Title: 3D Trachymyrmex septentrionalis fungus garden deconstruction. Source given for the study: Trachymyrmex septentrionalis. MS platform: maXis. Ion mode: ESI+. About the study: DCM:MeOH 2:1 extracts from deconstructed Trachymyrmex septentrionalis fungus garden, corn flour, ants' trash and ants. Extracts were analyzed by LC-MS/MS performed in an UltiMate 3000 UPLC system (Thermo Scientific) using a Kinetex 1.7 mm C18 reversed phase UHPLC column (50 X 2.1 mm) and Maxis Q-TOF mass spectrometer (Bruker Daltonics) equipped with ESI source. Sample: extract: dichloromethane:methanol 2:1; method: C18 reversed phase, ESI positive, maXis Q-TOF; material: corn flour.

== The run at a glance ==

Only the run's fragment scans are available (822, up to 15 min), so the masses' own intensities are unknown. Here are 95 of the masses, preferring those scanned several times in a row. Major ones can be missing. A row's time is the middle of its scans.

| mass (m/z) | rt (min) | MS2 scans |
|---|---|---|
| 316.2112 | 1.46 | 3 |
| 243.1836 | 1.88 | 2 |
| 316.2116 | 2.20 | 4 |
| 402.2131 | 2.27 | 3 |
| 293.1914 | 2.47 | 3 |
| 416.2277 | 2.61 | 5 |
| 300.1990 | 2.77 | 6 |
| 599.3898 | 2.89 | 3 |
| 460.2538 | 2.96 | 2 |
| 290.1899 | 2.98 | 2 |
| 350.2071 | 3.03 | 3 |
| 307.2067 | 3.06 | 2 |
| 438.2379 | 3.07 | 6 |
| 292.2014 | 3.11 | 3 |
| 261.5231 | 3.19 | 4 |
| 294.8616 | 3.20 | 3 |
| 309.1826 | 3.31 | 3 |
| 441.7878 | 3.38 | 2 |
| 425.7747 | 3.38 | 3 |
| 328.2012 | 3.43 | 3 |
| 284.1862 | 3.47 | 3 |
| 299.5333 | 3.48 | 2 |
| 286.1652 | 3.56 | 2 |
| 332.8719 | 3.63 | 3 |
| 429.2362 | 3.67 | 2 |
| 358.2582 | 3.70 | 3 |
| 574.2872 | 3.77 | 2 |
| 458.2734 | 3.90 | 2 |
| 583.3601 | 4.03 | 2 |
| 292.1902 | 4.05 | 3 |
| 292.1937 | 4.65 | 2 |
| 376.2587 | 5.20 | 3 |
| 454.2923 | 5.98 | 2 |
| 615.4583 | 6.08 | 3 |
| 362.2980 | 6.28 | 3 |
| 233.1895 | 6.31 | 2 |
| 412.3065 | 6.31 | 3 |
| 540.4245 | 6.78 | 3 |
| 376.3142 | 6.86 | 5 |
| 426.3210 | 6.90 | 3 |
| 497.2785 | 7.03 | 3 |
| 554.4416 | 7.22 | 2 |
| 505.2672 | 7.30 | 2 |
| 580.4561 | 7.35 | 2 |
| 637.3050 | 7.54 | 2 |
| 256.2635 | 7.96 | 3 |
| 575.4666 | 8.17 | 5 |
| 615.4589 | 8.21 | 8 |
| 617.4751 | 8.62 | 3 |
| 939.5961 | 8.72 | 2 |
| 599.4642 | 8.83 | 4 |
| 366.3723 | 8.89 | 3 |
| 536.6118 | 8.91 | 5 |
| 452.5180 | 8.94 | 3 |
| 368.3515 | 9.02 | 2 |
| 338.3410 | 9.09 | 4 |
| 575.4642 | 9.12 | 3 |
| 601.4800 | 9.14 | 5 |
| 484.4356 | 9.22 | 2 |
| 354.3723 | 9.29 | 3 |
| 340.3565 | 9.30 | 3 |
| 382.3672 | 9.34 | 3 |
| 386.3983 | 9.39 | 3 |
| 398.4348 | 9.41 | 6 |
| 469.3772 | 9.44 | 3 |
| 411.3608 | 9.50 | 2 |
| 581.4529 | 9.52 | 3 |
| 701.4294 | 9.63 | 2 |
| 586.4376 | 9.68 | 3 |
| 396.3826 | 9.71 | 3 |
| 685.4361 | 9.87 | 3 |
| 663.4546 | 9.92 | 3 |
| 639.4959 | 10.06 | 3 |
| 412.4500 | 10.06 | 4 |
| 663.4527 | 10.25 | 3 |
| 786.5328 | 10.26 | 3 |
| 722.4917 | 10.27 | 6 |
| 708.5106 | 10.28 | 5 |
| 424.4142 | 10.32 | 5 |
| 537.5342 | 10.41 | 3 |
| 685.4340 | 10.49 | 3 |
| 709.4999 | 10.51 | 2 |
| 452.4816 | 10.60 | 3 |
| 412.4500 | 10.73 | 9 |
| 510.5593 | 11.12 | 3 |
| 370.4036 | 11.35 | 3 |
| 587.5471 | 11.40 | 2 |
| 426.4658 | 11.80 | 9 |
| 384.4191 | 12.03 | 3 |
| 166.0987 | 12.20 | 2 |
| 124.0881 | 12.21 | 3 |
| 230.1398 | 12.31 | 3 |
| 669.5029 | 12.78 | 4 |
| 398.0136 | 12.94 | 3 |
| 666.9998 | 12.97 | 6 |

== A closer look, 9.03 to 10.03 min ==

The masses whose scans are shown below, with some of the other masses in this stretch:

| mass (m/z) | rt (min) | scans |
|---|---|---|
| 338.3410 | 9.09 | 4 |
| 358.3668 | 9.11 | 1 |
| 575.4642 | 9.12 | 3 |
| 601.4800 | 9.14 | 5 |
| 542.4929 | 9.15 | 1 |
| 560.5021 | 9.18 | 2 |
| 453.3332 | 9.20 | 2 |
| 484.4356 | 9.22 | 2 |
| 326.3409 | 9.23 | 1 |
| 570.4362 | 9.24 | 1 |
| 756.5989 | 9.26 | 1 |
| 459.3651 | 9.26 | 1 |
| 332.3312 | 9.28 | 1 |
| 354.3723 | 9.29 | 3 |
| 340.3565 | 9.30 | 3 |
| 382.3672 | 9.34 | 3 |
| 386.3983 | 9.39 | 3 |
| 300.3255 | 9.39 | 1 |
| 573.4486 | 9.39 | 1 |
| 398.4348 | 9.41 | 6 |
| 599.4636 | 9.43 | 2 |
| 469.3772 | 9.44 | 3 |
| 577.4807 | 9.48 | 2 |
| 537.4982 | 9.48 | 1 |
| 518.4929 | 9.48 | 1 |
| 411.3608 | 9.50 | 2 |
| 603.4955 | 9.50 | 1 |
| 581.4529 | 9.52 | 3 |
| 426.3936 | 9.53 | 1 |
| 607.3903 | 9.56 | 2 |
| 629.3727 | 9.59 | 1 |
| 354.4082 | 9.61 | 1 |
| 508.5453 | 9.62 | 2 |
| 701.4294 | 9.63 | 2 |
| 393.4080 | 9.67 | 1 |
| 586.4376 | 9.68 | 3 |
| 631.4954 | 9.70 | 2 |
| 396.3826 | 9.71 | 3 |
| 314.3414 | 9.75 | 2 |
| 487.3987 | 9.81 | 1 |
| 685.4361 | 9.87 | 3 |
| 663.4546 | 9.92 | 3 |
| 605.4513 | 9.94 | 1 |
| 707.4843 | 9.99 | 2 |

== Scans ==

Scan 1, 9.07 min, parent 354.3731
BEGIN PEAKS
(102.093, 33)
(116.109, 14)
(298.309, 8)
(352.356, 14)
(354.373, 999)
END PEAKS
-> Best ion formula, uncertain: C23H48NO+. This scan alone may not settle the call.

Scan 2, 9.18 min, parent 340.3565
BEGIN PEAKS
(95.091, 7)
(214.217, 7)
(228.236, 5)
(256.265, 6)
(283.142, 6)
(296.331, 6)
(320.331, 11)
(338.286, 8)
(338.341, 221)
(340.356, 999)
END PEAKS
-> Best ion formula, uncertain: C22H46NO+.

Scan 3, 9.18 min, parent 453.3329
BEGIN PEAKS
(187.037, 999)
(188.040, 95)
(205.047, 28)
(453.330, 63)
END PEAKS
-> Best ion formula, uncertain: C28H46NaO3+. Estimated probability 0.58.
Candidates for C28H46O3 [M+Na]+, with the chance of each: 11% Cc1c(O)cc2c(c1C=O)OC(C)(CCCC(C)CCCC(C)CCCC(C)C)CC2; 10% Cc1cc(O)c(C=O)c2c1OC(C)(CCCC(C)CCCC(C)CCCC(C)C)CC2; 6% CC(=O)c1c(O)ccc2c1OC(C)(CCCC(C)CCCC(C)CCCC(C)C)CC2; 4% CC(=O)c1cc2c(cc1O)OC(C)(CCCC(C)CCCC(C)CCCC(C)C)CC2; 69% none of these

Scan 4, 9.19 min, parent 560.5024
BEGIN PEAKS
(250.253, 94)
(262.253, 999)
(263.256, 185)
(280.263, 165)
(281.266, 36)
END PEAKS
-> Tentatively the lipid Cer 36:4;O2 (C36H65NO3, [M+H]+). Estimated probability 0.51.

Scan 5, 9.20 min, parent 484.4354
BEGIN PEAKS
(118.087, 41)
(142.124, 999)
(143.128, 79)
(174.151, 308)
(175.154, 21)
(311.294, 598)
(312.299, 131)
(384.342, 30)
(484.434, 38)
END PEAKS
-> Best ion formula, uncertain: C29H58NO4+. Estimated probability 0.82. Likely class: Fatty Acyls.

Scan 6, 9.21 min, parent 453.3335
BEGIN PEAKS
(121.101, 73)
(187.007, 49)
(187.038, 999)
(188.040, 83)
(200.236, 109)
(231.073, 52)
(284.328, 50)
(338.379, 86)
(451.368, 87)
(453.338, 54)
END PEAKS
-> Best ion formula, uncertain: C28H46NaO3+. This scan alone may not settle the call. Estimated probability 0.79.

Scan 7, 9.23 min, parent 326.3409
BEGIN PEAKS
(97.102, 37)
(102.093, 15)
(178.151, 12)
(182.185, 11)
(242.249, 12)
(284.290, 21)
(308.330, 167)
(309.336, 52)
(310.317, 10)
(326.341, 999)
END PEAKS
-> The ion is C21H44NO+.

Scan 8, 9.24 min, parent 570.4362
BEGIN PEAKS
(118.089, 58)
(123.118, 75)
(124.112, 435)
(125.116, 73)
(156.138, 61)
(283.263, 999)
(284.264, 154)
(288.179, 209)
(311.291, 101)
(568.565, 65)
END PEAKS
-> Best ion formula, uncertain: C32H60NO7+. This scan alone may not settle the call. Estimated probability 0.80.

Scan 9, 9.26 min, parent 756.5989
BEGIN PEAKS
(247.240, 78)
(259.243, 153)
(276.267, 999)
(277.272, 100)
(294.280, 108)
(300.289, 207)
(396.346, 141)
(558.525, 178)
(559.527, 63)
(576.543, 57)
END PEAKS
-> Best ion formula, uncertain: C43H82NO9+. Another ion of the same compound would help confirm this.

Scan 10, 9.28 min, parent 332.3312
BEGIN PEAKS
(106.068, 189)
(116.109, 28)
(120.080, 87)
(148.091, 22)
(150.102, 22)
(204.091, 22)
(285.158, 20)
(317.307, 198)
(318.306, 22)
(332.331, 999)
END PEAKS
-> The ion is C23H42N+. This scan alone may not settle the call.

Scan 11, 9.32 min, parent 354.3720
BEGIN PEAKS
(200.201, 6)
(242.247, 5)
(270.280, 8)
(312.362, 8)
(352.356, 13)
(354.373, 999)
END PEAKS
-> Losses from the precursor: C2H2O to 312.362. Likely formula C23H47NO ([M+H]+, ion C23H48NO+). Estimated probability 0.78.
Candidates for C23H47NO [M+H]+, with the chance of each: 37% N-hexylheptadecanamide, CCCCCCCCCCCCCCCCC(=O)NCCCCCC; 5% N-undecyldodecanamide, CCCCCCCCCCCNC(=O)CCCCCCCCCCC; 3% N-methyl-N-octyltetradecanamide, CCCCCCCCCCCCCC(=O)N(C)CCCCCCCC; 55% none of these

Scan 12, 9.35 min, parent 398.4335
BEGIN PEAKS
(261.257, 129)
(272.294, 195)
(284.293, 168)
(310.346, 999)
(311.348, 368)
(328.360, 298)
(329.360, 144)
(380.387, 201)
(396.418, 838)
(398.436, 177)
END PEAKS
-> The ion is C26H56NO+. This scan alone may not settle the call.

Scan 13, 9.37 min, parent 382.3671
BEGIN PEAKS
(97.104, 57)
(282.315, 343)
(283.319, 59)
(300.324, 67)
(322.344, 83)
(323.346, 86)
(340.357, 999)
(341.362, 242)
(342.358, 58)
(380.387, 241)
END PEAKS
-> Losses from the precursor: C2H2O to 340.357. The ion is C24H48NO2+. This scan alone may not settle the call. Estimated probability 0.93.

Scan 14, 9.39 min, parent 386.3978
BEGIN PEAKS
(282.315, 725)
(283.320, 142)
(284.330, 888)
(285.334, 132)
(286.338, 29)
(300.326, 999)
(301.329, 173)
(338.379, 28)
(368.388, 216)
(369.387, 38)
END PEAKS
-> Losses from the precursor: H2O to 368.388. Fragments: 368.388 C24H50NO+, 300.326 C19H42NO+, 282.315 C19H40N+. Likely formula C24H51NO2 ([M+H]+, ion C24H52NO2+). Estimated probability 0.72.

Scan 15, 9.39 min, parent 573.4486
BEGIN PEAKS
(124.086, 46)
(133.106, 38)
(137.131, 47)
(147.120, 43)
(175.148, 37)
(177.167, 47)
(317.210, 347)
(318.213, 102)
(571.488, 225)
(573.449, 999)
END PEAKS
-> Fragment formulas: 317.210 C20H29O3+, 175.148 C13H19+. Best ion formula, uncertain: C36H61O5+.

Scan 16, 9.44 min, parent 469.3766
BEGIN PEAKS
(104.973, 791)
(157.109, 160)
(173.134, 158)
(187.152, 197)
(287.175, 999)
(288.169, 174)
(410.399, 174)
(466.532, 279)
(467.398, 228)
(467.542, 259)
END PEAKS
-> Small ions: 173.134 C13H17+. Candidate ion formulas, none certain: C26H55NaO3P+, score 0.20. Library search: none.

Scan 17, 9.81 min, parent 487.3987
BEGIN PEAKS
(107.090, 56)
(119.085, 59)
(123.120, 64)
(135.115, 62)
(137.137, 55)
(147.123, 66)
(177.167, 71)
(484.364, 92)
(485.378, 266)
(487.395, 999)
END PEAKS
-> No formula scored well. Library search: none.

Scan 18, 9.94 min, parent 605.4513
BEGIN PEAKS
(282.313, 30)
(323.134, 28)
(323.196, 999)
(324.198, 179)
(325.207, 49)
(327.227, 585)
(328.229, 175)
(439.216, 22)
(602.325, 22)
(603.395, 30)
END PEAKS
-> Candidate ion formulas, none certain: C35H61N2O6+, score 0.29. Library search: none.

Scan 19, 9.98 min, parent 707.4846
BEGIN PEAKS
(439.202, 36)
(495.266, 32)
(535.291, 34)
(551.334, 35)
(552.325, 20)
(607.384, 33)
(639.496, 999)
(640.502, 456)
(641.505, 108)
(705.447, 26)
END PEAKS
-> Best ion formula, uncertain: C42H68NaO7+. Another ion of the same compound would help confirm this. Estimated probability 0.77.

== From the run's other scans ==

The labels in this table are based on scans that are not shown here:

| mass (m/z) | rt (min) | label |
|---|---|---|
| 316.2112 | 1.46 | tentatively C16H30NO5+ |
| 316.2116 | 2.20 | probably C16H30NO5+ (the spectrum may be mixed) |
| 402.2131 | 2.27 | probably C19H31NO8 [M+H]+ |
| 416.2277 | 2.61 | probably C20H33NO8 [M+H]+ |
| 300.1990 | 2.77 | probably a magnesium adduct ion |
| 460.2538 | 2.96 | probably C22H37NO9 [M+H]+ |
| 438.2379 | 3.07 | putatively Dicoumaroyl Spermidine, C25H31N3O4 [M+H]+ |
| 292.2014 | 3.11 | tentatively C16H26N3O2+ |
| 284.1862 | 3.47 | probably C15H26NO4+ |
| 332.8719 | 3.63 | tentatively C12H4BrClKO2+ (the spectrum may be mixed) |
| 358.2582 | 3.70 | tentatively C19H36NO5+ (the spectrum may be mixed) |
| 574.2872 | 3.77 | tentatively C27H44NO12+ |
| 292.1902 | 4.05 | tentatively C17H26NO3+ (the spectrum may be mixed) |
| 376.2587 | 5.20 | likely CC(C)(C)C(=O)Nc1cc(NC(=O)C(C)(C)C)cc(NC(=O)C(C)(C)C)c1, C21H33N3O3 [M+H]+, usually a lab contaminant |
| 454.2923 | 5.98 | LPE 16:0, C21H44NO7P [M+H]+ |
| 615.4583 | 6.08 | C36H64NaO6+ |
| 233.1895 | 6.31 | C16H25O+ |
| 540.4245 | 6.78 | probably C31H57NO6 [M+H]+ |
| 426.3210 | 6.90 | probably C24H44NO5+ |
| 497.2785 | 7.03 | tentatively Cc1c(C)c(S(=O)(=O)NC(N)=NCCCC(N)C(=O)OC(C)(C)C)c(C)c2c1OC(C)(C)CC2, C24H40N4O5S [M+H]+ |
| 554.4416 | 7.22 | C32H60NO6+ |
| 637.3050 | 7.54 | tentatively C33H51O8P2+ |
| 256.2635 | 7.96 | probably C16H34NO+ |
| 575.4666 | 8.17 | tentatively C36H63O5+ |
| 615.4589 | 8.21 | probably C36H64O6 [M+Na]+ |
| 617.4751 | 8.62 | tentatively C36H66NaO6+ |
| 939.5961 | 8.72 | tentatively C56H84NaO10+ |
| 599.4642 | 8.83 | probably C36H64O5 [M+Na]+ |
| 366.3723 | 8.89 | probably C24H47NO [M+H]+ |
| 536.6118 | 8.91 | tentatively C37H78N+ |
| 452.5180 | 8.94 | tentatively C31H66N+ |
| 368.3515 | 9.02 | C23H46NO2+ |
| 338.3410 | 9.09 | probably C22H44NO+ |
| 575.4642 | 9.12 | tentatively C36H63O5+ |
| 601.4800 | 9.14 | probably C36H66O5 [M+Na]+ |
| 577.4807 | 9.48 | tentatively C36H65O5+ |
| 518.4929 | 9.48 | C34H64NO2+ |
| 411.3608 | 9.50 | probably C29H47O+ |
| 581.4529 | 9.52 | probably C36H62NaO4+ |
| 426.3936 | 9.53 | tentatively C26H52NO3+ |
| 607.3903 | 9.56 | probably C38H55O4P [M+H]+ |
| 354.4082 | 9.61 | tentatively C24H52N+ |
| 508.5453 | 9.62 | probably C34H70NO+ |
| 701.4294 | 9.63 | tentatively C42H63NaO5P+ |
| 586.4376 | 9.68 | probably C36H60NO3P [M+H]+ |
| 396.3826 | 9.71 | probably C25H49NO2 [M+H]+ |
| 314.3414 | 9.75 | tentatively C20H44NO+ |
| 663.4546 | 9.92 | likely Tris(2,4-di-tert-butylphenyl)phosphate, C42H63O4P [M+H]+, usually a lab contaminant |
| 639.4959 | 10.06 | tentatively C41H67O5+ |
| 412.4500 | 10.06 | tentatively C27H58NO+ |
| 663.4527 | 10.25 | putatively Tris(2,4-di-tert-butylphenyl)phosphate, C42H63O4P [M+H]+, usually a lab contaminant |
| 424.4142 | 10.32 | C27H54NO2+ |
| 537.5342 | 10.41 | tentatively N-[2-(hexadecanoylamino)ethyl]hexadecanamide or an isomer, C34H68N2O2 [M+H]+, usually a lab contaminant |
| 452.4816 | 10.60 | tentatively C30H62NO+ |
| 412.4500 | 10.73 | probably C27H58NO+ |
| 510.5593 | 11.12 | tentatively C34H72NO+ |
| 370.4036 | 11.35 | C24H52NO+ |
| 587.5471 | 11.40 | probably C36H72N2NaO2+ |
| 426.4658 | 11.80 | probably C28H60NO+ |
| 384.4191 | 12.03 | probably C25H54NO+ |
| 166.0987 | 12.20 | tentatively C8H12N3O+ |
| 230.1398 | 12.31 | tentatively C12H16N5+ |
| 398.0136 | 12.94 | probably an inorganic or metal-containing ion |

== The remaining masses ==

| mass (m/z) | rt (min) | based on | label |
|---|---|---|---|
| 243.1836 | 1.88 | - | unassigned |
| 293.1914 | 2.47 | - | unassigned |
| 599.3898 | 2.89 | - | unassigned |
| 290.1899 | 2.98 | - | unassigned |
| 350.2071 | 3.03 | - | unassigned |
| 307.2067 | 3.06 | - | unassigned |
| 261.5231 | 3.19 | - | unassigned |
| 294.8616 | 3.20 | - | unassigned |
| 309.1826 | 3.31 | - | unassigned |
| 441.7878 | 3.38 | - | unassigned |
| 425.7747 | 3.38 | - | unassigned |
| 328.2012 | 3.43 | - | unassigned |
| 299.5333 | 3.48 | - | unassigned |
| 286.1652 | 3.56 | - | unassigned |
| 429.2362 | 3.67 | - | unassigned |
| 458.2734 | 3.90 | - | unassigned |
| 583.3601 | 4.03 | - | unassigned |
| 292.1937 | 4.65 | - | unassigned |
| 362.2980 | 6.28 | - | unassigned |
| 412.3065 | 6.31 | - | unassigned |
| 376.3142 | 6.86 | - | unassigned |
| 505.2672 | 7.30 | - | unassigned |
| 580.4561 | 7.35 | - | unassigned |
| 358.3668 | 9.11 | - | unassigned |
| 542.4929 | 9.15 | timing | probably [M+H-H2O]+ of the molecule that gives 560.5021 (tentatively Cer 36:4;O2) |
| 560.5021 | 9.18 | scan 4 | tentatively Cer 36:4;O2, C36H65NO3 [M+H]+ |
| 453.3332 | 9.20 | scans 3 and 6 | tentatively C28H46NaO3+ |
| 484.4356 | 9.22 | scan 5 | tentatively C29H58NO4+ |
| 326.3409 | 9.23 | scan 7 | probably C21H44NO+ |
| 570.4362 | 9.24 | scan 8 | tentatively C32H60NO7+ |
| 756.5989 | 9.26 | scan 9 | tentatively C43H82NO9+ |
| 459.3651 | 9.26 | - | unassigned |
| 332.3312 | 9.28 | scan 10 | probably C23H42N+ |
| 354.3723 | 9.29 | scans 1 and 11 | probably C23H47NO [M+H]+ |
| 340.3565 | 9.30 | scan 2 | tentatively C22H46NO+ |
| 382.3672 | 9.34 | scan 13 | probably C24H48NO2+ |
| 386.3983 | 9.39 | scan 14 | probably C24H51NO2 [M+H]+ |
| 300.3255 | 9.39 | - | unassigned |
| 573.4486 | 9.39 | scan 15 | tentatively C36H61O5+ |
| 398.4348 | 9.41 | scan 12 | probably C26H56NO+ |
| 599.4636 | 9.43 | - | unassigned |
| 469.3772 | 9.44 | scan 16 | unassigned |
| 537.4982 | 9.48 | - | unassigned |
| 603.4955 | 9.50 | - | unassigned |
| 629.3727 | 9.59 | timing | probably [M+Na]+ of the molecule that gives 607.3903 (C38H55O4P) |
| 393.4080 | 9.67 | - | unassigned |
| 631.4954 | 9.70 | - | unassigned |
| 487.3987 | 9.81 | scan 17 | unassigned |
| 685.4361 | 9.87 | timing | probably [M+Na]+ of the molecule that gives 663.4546 (likely Tris(2,4-di-tert-butylphenyl)phosphate), usually a lab contaminant |
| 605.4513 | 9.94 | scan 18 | unassigned |
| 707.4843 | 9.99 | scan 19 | tentatively C42H68NaO7+ |
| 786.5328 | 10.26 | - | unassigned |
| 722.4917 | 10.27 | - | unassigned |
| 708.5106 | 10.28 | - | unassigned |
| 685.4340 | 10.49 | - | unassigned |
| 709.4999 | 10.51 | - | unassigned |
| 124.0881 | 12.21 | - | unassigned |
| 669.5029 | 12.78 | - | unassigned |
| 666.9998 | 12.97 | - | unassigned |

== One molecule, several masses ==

- At 9.18 min, 2 masses probably come from one molecule, tentatively Cer 36:4;O2 (C36H65NO3): 560.5021 [M+H]+ and 542.4929 [M+H-H2O]+.
- At 9.56 min, 2 masses probably come from one molecule, C38H55O4P: 607.3903 [M+H]+ and 629.3727 [M+Na]+.
- At 9.92 min, 2 masses probably come from one molecule, likely Tris(2,4-di-tert-butylphenyl)phosphate (C42H63O4P), usually a lab contaminant: 663.4546 [M+H]+ and 685.4361 [M+Na]+.